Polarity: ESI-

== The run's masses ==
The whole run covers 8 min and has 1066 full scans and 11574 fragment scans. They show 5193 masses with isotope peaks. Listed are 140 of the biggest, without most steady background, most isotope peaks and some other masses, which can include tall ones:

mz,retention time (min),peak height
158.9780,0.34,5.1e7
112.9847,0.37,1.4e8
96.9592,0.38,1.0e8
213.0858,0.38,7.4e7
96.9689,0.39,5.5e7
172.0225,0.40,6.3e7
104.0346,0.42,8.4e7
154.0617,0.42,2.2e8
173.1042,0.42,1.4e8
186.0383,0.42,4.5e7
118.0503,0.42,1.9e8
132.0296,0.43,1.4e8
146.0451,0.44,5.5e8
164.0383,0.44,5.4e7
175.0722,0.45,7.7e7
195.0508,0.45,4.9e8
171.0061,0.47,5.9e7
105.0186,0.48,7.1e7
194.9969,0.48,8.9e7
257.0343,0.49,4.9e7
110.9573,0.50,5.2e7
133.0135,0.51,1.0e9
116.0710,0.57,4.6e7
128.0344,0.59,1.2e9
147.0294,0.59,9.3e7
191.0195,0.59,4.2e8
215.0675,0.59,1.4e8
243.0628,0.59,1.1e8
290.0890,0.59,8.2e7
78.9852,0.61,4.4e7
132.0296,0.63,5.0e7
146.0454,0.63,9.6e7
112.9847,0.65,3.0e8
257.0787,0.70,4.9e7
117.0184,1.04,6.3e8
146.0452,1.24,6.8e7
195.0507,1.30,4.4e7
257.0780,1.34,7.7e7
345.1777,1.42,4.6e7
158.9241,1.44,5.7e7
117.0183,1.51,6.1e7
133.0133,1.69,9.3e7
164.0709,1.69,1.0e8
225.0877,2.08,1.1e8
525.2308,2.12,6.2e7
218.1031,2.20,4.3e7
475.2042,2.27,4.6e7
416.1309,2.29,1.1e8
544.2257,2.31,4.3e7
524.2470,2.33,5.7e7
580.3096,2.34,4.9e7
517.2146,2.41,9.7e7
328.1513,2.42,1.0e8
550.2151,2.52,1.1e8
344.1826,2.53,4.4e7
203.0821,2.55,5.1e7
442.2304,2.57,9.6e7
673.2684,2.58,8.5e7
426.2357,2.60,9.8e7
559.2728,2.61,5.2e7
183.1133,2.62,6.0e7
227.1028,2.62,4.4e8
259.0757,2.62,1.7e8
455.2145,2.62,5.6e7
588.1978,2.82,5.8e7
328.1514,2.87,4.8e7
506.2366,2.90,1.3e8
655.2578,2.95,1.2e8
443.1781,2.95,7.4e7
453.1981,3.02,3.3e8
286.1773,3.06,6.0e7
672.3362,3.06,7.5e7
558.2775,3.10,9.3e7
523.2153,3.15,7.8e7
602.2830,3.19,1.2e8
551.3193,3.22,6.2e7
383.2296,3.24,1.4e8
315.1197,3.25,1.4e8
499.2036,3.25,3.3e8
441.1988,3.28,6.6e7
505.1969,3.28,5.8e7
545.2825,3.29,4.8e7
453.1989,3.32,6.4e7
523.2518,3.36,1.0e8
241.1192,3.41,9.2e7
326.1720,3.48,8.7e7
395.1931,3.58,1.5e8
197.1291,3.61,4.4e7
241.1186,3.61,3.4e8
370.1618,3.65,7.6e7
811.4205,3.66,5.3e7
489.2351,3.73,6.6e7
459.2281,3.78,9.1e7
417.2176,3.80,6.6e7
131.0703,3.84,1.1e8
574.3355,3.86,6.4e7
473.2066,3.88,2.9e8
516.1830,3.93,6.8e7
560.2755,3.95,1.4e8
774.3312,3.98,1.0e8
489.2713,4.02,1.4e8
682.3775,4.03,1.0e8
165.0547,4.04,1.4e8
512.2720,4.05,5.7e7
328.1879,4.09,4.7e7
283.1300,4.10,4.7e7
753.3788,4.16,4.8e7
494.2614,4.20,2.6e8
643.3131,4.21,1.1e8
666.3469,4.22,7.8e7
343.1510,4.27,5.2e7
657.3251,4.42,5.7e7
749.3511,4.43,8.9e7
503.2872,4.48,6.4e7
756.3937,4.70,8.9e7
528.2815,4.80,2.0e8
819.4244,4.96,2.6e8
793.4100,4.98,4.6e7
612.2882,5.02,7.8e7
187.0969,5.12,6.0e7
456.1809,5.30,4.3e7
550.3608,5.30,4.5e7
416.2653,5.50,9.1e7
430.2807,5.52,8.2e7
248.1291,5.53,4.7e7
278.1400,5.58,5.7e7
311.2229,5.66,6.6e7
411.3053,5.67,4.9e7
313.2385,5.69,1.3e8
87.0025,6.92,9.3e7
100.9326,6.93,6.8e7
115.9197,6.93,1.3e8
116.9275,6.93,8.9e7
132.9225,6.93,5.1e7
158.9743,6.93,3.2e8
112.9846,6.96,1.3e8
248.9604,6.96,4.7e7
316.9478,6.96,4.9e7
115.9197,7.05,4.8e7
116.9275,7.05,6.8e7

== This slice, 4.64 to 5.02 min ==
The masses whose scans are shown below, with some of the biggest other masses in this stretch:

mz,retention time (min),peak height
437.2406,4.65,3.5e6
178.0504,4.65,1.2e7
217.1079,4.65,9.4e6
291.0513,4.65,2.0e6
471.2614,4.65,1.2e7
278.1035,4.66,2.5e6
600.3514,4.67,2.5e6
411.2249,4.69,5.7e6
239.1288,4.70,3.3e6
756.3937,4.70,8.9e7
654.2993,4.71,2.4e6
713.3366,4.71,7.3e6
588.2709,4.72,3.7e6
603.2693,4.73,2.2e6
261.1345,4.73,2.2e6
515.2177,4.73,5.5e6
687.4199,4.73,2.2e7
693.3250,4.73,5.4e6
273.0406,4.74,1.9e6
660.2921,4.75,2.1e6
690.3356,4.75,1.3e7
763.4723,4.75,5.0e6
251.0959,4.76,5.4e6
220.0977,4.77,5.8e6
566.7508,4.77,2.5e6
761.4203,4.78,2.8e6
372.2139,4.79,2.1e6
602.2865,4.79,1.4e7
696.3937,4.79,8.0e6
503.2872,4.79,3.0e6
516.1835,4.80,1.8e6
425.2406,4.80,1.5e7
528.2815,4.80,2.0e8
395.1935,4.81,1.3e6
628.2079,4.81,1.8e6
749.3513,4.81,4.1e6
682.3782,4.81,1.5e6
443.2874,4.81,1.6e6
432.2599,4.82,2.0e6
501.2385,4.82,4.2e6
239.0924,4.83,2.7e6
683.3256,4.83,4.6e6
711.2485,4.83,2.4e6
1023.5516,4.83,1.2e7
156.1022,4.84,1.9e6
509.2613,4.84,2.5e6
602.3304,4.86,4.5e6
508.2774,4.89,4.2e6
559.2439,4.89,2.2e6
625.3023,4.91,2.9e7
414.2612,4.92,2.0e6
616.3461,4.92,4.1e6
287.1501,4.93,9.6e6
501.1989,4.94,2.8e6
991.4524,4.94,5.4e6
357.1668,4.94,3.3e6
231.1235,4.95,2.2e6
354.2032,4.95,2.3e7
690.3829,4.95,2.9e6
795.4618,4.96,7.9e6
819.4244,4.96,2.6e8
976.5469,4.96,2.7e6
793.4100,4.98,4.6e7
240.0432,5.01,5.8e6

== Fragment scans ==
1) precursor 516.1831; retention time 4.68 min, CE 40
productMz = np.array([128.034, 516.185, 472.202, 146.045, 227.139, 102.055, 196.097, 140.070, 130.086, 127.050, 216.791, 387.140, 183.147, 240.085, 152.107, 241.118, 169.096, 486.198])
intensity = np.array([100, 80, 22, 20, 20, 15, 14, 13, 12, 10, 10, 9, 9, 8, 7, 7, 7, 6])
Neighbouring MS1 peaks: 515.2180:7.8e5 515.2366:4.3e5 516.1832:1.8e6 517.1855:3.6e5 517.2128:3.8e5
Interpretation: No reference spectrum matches. No formula scored well. Fragments with one fitting formula: 128.034 C5H6NO3-, 102.055 C4H8NO2-.

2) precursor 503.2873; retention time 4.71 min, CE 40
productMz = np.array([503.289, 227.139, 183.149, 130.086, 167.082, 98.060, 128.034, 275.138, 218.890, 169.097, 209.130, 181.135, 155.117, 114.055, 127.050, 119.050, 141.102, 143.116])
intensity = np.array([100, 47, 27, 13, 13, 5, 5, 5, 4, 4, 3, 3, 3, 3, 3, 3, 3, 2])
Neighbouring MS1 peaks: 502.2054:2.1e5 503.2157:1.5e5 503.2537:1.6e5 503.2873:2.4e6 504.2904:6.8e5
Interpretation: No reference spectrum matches. Candidate ion formulas, none certain: C26H39N4O6-, score 0.19. Fragments with one fitting formula: 128.034 C5H6NO3-, 114.055 C5H8NO2-.

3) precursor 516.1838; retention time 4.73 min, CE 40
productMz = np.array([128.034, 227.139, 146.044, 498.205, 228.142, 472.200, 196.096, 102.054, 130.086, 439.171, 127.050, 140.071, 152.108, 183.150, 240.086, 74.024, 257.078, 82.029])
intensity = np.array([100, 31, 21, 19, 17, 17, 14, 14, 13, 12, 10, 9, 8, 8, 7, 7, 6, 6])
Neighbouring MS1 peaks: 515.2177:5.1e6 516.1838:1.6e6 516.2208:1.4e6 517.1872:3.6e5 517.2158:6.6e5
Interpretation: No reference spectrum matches. No formula scored well. Fragments with one fitting formula: 152.108 C9H14NO-, 128.034 C5H6NO3-, 102.054 C4H8NO2-, 82.029 C4H4NO-, 74.024 C2H4NO2-.

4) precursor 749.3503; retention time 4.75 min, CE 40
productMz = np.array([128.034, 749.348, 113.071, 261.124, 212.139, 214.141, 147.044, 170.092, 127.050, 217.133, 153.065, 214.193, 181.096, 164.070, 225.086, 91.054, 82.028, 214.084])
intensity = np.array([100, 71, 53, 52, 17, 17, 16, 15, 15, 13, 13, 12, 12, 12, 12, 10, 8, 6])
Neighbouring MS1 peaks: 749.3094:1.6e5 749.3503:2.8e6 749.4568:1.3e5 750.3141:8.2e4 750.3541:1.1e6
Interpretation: Likely formula C38H50N6O10 ([M-H]-, ion C38H49N6O10-). Estimated probability 0.94.
Peaks: 91.054: C7H7-; 113.071: C5H9N2O-; 127.050: C5H7N2O2-; 128.034: C5H6NO3-; 147.044: C9H7O2-; 153.065: C7H9N2O2-; 164.070: C9H10NO2-; 170.092: C7H12N3O2-; 181.096: C9H13N2O2-; 212.139: C10H18N3O2-; 214.084: C13H12NO2-; 217.133: C13H17N2O-; 261.124: C14H17N2O3-; 749.348: C38H49N6O10- (precursor)
Possible structures for C38H50N6O10 [M-H]- (probability): CC(C)C(NC(=O)C1CCCN1C(=O)C(N)Cc1ccc(O)cc1)C(=O)NC(CCC(=O)O)C(=O)N1CCCC1C(=O)NC(Cc1ccccc1)C(=O)O (0.44); CC(C)C(NC(=O)C(N)Cc1ccc(O)cc1)C(=O)N1CCCC1C(=O)NC(CCC(=O)O)C(=O)N1CCCC1C(=O)NC(Cc1ccccc1)C(=O)O (0.13); something else (0.43)

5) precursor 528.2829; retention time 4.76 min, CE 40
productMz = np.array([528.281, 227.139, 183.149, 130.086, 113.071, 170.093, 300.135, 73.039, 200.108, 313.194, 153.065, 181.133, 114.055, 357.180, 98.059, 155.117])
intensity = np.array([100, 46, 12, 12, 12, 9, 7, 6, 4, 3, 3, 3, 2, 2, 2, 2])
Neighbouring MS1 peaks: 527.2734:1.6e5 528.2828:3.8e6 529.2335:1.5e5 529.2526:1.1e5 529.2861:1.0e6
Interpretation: Likely formula C27H39N5O6 ([M-H]-, ion C27H38N5O6-). Estimated probability 0.98.
Peaks: 73.039: C2H5N2O-; 98.059: C5H8NO-; 113.071: C5H9N2O-; 114.055: C5H8NO2-; 130.086: C6H12NO2-; 153.065: C7H9N2O2-; 155.117: C8H15N2O-; 181.133: C10H17N2O-; 183.149: C10H19N2O-; 200.108: C13H14NO-; 227.139: C11H19N2O3-; 313.194: C24H25-; 528.281: C27H38N5O6- (precursor)
Possible structures for C27H39N5O6 [M-H]- (probability): CC(C)CC(NC(=O)C1CCCN1C(=O)C(Cc1ccccc1)NC(=O)C1CCCN1C(=O)CN)C(=O)O (0.16); CCC(C)C(NC(=O)C1CCCN1C(=O)C(Cc1ccccc1)NC(=O)C1CCCN1C(=O)CN)C(=O)O (0.08); something else (0.76)

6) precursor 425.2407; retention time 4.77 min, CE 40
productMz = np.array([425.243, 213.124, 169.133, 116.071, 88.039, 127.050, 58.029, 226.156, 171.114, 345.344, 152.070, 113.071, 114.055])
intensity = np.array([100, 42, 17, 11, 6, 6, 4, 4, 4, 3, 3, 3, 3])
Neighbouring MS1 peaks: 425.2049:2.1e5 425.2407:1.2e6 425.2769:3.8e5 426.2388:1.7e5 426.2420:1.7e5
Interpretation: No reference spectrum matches. Candidate ion formulas, none certain: C20H33N4O6-, score 0.17. Fragments with one fitting formula: 116.071 C5H10NO2-, 114.055 C5H8NO2-, 113.071 C5H9N2O-, 88.039 C3H6NO2-, 58.029 C2H4NO-.

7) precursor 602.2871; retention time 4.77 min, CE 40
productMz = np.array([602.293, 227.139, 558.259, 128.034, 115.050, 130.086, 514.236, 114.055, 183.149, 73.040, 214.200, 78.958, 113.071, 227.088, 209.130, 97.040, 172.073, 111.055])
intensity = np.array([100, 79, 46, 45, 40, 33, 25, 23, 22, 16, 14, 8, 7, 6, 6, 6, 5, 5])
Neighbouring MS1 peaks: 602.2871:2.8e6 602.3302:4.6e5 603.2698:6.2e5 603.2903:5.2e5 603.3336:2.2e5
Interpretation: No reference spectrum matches. No formula scored well. Fragments with one fitting formula: 128.034 C5H6NO3-, 114.055 C5H8NO2-, 113.071 C5H9N2O-, 111.055 C5H7N2O-, 97.040 C4H5N2O-, 73.040 C2H5N2O-.

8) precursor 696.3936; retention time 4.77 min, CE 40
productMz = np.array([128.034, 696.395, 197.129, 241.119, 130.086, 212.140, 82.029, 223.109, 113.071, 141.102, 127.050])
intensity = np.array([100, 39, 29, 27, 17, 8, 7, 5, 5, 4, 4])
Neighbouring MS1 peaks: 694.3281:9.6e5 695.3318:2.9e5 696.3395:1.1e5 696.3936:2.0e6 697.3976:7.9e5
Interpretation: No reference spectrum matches. No formula scored well. Fragments with one fitting formula: 128.034 C5H6NO3-, 113.071 C5H9N2O-.

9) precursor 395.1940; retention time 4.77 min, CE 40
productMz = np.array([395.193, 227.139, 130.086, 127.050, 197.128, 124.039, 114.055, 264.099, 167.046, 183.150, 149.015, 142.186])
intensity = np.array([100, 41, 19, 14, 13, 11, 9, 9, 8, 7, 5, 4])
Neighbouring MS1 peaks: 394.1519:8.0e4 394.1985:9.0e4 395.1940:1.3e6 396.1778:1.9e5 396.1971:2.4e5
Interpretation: Composition C18H27N4O6-; not identified further. Estimated probability 1.00.
Peaks: 114.055: C5H8NO2-; 124.039: C6H6NO2-; 127.050: C5H7N2O2-; 130.086: C6H12NO2-; 167.046: C7H7N2O3-; 183.150: C10H19N2O-; 197.128: C10H17N2O2-; 227.139: C11H19N2O3-; 395.193: C18H27N4O6- (precursor)

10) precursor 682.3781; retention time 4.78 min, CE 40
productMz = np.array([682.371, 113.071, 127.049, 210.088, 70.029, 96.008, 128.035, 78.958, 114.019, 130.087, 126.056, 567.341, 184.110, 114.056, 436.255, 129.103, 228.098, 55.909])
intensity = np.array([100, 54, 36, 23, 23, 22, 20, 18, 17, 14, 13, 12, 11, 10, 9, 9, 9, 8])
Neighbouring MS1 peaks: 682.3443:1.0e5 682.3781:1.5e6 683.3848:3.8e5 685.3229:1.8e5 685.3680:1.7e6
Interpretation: Likely formula C31H53N7O10 ([M-H]-, ion C31H52N7O10-). Estimated probability 0.97.
Peaks: 70.029: C3H4NO-; 96.008: C4H2NO2-; 113.071: C5H9N2O-; 114.019: C4H4NO3-; 114.056: C5H8NO2-; 126.056: C6H8NO2-; 128.035: C5H6NO3-; 129.103: C6H13N2O-; 130.087: C6H12NO2-; 184.110: C13H14N-; 682.371: C31H52N7O10- (precursor)

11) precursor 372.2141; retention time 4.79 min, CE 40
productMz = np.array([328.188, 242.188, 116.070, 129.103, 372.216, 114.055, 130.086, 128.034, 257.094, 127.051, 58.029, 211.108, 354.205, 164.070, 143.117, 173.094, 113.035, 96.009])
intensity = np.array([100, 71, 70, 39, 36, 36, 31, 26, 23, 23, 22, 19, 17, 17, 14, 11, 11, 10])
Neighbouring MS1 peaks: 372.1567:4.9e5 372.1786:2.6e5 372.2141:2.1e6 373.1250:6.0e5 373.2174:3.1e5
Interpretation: Ion formula probably C17H30N3O6-. Another ion of the same compound would help confirm this. Estimated probability 0.89.
Peaks: 58.029: C2H4NO-; 96.009: C4H2NO2-; 113.035: C4H5N2O2-; 114.055: C5H8NO2-; 116.070: C5H10NO2-; 127.051: C5H7N2O2-; 128.034: C5H6NO3-; 129.103: C6H13N2O-; 130.086: C6H12NO2-; 143.117: C7H15N2O-; 164.070: C9H10NO2-; 211.108: C10H15N2O3-

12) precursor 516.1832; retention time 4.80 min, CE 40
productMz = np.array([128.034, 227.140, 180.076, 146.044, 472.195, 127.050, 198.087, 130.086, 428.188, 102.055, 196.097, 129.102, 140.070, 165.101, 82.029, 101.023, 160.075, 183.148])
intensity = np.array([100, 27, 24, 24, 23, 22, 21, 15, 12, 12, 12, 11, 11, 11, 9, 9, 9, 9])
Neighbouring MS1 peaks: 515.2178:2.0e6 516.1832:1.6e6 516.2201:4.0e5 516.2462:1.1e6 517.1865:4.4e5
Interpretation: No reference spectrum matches. No formula scored well. Fragments with one fitting formula: 128.034 C5H6NO3-, 102.055 C4H8NO2-, 101.023 C4H5O3-. The spectrum may be mixed.

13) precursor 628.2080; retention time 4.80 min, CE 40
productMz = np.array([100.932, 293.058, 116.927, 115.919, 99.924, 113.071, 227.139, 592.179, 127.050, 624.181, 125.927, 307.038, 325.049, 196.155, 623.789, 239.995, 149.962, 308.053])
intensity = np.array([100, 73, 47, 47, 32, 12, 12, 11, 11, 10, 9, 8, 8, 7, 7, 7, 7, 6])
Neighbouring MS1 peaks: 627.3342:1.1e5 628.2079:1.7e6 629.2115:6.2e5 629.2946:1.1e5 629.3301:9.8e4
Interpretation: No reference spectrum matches. No formula scored well. Mass differences fit 2 H2O to 592.179. Fragments with one fitting formula: 113.071 C5H9N2O-.

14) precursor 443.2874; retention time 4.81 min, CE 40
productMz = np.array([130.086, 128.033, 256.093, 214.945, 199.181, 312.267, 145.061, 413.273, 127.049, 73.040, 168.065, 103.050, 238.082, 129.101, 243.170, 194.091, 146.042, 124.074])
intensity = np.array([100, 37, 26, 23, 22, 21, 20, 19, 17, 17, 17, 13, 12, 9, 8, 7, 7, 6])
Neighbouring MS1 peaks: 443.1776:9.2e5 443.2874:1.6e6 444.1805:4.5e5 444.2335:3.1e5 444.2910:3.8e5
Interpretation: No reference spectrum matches. No formula scored well. Mass differences fit CH2O to 413.273. Fragments with one fitting formula: 103.050 C3H7N2O2-, 73.040 C2H5N2O-.

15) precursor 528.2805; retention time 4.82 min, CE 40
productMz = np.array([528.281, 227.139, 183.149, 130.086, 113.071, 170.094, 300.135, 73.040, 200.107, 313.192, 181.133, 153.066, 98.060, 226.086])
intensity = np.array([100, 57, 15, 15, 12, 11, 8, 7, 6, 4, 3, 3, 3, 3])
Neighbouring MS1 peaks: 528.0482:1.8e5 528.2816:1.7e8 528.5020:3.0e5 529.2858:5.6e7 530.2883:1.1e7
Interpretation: Likely formula C27H39N5O6 ([M-H]-, ion C27H38N5O6-). Estimated probability 0.98.
Peaks: 73.040: C2H5N2O-; 98.060: C5H8NO-; 113.071: C5H9N2O-; 130.086: C6H12NO2-; 153.066: C7H9N2O2-; 181.133: C10H17N2O-; 183.149: C10H19N2O-; 200.107: C13H14NO-; 226.086: C14H12NO2-; 227.139: C11H19N2O3-; 528.281: C27H38N5O6- (precursor)
Possible structures for C27H39N5O6 [M-H]- (probability): CC(C)CC(NC(=O)C1CCCN1C(=O)C(Cc1ccccc1)NC(=O)C1CCCN1C(=O)CN)C(=O)O (0.16); CCC(C)C(NC(=O)C1CCCN1C(=O)C(Cc1ccccc1)NC(=O)C1CCCN1C(=O)CN)C(=O)O (0.08); something else (0.76)

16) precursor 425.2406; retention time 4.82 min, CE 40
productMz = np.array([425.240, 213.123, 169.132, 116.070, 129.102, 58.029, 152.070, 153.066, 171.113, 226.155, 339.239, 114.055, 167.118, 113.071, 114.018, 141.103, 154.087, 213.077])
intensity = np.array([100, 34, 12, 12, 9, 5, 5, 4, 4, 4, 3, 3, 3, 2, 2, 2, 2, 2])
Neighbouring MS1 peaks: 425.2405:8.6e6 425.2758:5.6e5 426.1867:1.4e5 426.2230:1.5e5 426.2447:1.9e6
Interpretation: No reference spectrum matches. Candidate ion formulas, none certain: C20H33N4O6-, score 0.25. Fragments with one fitting formula: 154.087 C8H12NO2-, 141.103 C7H13N2O-, 116.070 C5H10NO2-, 114.055 C5H8NO2-, 114.018 C4H4NO3-, 113.071 C5H9N2O-, 58.029 C2H4NO-.

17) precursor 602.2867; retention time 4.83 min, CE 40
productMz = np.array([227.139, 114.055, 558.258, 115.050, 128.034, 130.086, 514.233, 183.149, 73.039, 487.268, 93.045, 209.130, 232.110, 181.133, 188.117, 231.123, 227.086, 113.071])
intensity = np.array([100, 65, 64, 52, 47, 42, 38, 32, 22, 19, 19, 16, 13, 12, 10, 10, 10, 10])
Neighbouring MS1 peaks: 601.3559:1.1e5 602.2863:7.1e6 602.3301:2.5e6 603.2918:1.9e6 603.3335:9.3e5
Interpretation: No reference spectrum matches. No formula scored well. Fragments with one fitting formula: 128.034 C5H6NO3-, 115.050 C4H7N2O2-, 114.055 C5H8NO2-, 113.071 C5H9N2O-, 73.039 C2H5N2O-.

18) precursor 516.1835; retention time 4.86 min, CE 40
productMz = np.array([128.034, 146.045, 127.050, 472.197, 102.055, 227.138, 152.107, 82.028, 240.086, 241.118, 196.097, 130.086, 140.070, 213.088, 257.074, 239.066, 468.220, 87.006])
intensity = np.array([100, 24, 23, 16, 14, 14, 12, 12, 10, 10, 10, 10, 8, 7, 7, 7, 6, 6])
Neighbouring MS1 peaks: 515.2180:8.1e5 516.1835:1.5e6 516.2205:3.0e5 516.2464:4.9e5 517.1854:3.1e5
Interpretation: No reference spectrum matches. No formula scored well. Fragments with one fitting formula: 128.034 C5H6NO3-, 102.055 C4H8NO2-.

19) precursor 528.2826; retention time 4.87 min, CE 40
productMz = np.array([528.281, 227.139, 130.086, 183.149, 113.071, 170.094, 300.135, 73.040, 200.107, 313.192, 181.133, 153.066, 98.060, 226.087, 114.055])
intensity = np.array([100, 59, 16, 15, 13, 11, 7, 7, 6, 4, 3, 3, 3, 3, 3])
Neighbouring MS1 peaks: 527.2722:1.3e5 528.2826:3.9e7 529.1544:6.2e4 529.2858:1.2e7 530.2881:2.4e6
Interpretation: Likely formula C27H39N5O6 ([M-H]-, ion C27H38N5O6-). Estimated probability 0.98.
Peaks: 73.040: C2H5N2O-; 98.060: C5H8NO-; 113.071: C5H9N2O-; 114.055: C5H8NO2-; 130.086: C6H12NO2-; 153.066: C7H9N2O2-; 181.133: C10H17N2O-; 183.149: C10H19N2O-; 200.107: C13H14NO-; 226.087: C14H12NO2-; 227.139: C11H19N2O3-; 528.281: C27H38N5O6- (precursor)
Possible structures for C27H39N5O6 [M-H]- (probability): CC(C)CC(NC(=O)C1CCCN1C(=O)C(Cc1ccccc1)NC(=O)C1CCCN1C(=O)CN)C(=O)O (0.16); CCC(C)C(NC(=O)C1CCCN1C(=O)C(Cc1ccccc1)NC(=O)C1CCCN1C(=O)CN)C(=O)O (0.08); something else (0.76)

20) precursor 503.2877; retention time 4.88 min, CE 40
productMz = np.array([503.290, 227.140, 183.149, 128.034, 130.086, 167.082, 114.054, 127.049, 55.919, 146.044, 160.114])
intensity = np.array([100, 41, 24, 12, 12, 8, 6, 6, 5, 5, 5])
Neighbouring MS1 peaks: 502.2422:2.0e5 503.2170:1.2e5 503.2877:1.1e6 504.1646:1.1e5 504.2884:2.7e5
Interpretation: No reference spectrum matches. Candidate ion formulas, none certain: C26H39N4O6-, score 0.14. Fragments with one fitting formula: 128.034 C5H6NO3-.

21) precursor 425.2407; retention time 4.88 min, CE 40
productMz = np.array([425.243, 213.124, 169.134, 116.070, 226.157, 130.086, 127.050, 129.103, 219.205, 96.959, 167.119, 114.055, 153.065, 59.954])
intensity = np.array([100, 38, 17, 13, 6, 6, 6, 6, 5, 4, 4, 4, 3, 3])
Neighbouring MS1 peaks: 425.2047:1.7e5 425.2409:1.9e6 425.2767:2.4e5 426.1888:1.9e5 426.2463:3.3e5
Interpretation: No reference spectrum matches. Candidate ion formulas, none certain: C20H33N4O6-, score 0.33. Fragments with one fitting formula: 167.119 C9H15N2O-, 129.103 C6H13N2O-, 116.070 C5H10NO2-, 114.055 C5H8NO2-.

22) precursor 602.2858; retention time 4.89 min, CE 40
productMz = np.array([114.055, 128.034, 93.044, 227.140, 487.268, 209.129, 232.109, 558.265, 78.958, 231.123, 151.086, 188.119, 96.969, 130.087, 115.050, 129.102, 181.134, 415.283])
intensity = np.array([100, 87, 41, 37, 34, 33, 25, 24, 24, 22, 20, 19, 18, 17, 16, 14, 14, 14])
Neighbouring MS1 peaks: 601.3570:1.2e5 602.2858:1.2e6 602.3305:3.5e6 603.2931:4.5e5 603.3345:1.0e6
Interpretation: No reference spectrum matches. No formula scored well. Fragments with one fitting formula: 128.034 C5H6NO3-, 114.055 C5H8NO2-. The spectrum may be mixed.

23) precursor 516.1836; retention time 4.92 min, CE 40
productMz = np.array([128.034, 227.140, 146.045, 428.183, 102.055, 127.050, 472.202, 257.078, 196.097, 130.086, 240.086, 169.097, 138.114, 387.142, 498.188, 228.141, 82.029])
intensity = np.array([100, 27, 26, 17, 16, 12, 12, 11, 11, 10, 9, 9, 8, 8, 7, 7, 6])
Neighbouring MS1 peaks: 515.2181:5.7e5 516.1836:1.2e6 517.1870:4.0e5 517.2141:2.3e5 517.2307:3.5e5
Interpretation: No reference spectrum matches. No formula scored well. Fragments with one fitting formula: 128.034 C5H6NO3-, 102.055 C4H8NO2-, 82.029 C4H4NO-.

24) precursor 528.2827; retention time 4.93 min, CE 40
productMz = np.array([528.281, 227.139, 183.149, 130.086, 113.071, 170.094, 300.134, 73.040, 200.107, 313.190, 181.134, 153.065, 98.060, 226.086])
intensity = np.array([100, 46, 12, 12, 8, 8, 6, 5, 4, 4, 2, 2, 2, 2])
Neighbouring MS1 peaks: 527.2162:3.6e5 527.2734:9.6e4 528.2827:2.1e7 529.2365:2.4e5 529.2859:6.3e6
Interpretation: Likely formula C27H39N5O6 ([M-H]-, ion C27H38N5O6-). Estimated probability 0.98.
Peaks: 73.040: C2H5N2O-; 98.060: C5H8NO-; 113.071: C5H9N2O-; 130.086: C6H12NO2-; 153.065: C7H9N2O2-; 181.134: C10H17N2O-; 183.149: C10H19N2O-; 200.107: C13H14NO-; 226.086: C14H12NO2-; 227.139: C11H19N2O3-; 313.190: C19H25N2O2-; 528.281: C27H38N5O6- (precursor)
Possible structures for C27H39N5O6 [M-H]- (probability): CC(C)CC(NC(=O)C1CCCN1C(=O)C(Cc1ccccc1)NC(=O)C1CCCN1C(=O)CN)C(=O)O (0.16); CCC(C)C(NC(=O)C1CCCN1C(=O)C(Cc1ccccc1)NC(=O)C1CCCN1C(=O)CN)C(=O)O (0.08); something else (0.76)

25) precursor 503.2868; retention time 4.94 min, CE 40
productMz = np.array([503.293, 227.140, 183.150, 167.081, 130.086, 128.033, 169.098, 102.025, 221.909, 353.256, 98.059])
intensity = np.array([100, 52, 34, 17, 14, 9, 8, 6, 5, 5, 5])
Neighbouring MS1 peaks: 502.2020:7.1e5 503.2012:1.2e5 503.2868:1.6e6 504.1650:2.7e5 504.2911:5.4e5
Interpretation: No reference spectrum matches. Candidate ion formulas, none certain: C26H39N4O6-, score 0.16.

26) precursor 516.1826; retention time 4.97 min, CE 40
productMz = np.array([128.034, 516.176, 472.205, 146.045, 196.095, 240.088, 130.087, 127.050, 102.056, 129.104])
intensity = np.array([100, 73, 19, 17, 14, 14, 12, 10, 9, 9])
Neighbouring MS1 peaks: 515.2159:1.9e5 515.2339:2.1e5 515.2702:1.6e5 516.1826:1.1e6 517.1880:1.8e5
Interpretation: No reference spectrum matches. No formula scored well. Fragments with one fitting formula: 128.034 C5H6NO3-, 102.056 C4H8NO2-.

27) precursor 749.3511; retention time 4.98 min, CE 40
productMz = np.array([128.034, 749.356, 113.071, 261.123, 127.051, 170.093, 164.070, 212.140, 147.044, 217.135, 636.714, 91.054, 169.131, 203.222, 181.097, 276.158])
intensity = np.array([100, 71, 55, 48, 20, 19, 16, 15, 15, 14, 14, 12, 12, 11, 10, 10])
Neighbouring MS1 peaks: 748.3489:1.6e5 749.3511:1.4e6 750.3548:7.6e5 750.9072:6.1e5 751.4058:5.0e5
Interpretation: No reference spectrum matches. No formula scored well. Fragments with one fitting formula: 128.034 C5H6NO3-, 113.071 C5H9N2O-.

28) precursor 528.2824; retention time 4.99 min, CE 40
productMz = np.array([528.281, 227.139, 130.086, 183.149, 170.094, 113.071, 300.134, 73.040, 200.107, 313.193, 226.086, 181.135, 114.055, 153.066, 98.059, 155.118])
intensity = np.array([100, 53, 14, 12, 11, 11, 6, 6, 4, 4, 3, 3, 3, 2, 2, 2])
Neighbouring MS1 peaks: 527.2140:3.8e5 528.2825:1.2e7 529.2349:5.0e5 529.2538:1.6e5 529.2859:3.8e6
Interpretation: Likely formula C27H39N5O6 ([M-H]-, ion C27H38N5O6-). Estimated probability 0.98.
Peaks: 73.040: C2H5N2O-; 98.059: C5H8NO-; 113.071: C5H9N2O-; 114.055: C5H8NO2-; 130.086: C6H12NO2-; 153.066: C7H9N2O2-; 155.118: C8H15N2O-; 183.149: C10H19N2O-; 200.107: C13H14NO-; 226.086: C14H12NO2-; 227.139: C11H19N2O3-; 300.134: C16H18N3O3-; 313.193: C24H25-; 528.281: C27H38N5O6- (precursor)
Possible structures for C27H39N5O6 [M-H]- (probability): CC(C)CC(NC(=O)C1CCCN1C(=O)C(Cc1ccccc1)NC(=O)C1CCCN1C(=O)CN)C(=O)O (0.16); CCC(C)C(NC(=O)C1CCCN1C(=O)C(Cc1ccccc1)NC(=O)C1CCCN1C(=O)CN)C(=O)O (0.08); something else (0.76)

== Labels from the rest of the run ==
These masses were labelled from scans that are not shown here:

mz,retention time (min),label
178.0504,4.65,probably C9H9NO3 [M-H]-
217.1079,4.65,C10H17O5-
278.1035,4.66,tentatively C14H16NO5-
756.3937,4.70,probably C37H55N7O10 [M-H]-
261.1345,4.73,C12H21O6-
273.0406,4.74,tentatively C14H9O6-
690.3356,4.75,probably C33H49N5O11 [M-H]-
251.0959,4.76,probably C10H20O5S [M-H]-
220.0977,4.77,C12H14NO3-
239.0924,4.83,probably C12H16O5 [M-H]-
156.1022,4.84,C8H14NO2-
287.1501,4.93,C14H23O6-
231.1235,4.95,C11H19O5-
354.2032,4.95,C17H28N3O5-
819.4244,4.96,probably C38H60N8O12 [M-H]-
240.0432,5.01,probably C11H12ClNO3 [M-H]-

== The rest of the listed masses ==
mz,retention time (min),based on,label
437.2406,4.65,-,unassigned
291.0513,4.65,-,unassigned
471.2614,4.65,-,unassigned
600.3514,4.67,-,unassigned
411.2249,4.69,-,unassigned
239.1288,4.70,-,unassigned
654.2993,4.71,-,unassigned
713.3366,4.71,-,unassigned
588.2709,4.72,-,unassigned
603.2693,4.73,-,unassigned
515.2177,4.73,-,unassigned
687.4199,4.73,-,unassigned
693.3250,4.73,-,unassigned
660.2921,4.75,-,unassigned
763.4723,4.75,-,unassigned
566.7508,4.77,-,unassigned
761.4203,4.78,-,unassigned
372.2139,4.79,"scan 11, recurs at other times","tentatively C17H30N3O6- (perhaps background, or a peak's tail)"
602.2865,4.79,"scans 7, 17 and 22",unassigned
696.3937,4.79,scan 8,unassigned
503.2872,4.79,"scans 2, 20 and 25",unassigned
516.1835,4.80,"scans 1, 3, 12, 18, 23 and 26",unassigned
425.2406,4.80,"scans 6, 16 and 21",unassigned
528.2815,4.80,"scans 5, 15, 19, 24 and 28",probably C27H39N5O6 [M-H]-
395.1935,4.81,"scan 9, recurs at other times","C18H27N4O6- (perhaps background, or a peak's tail)"
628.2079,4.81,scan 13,unassigned
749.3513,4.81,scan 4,probably C38H50N6O10 [M-H]-
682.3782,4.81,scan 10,probably C31H53N7O10 [M-H]-
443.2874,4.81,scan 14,unassigned
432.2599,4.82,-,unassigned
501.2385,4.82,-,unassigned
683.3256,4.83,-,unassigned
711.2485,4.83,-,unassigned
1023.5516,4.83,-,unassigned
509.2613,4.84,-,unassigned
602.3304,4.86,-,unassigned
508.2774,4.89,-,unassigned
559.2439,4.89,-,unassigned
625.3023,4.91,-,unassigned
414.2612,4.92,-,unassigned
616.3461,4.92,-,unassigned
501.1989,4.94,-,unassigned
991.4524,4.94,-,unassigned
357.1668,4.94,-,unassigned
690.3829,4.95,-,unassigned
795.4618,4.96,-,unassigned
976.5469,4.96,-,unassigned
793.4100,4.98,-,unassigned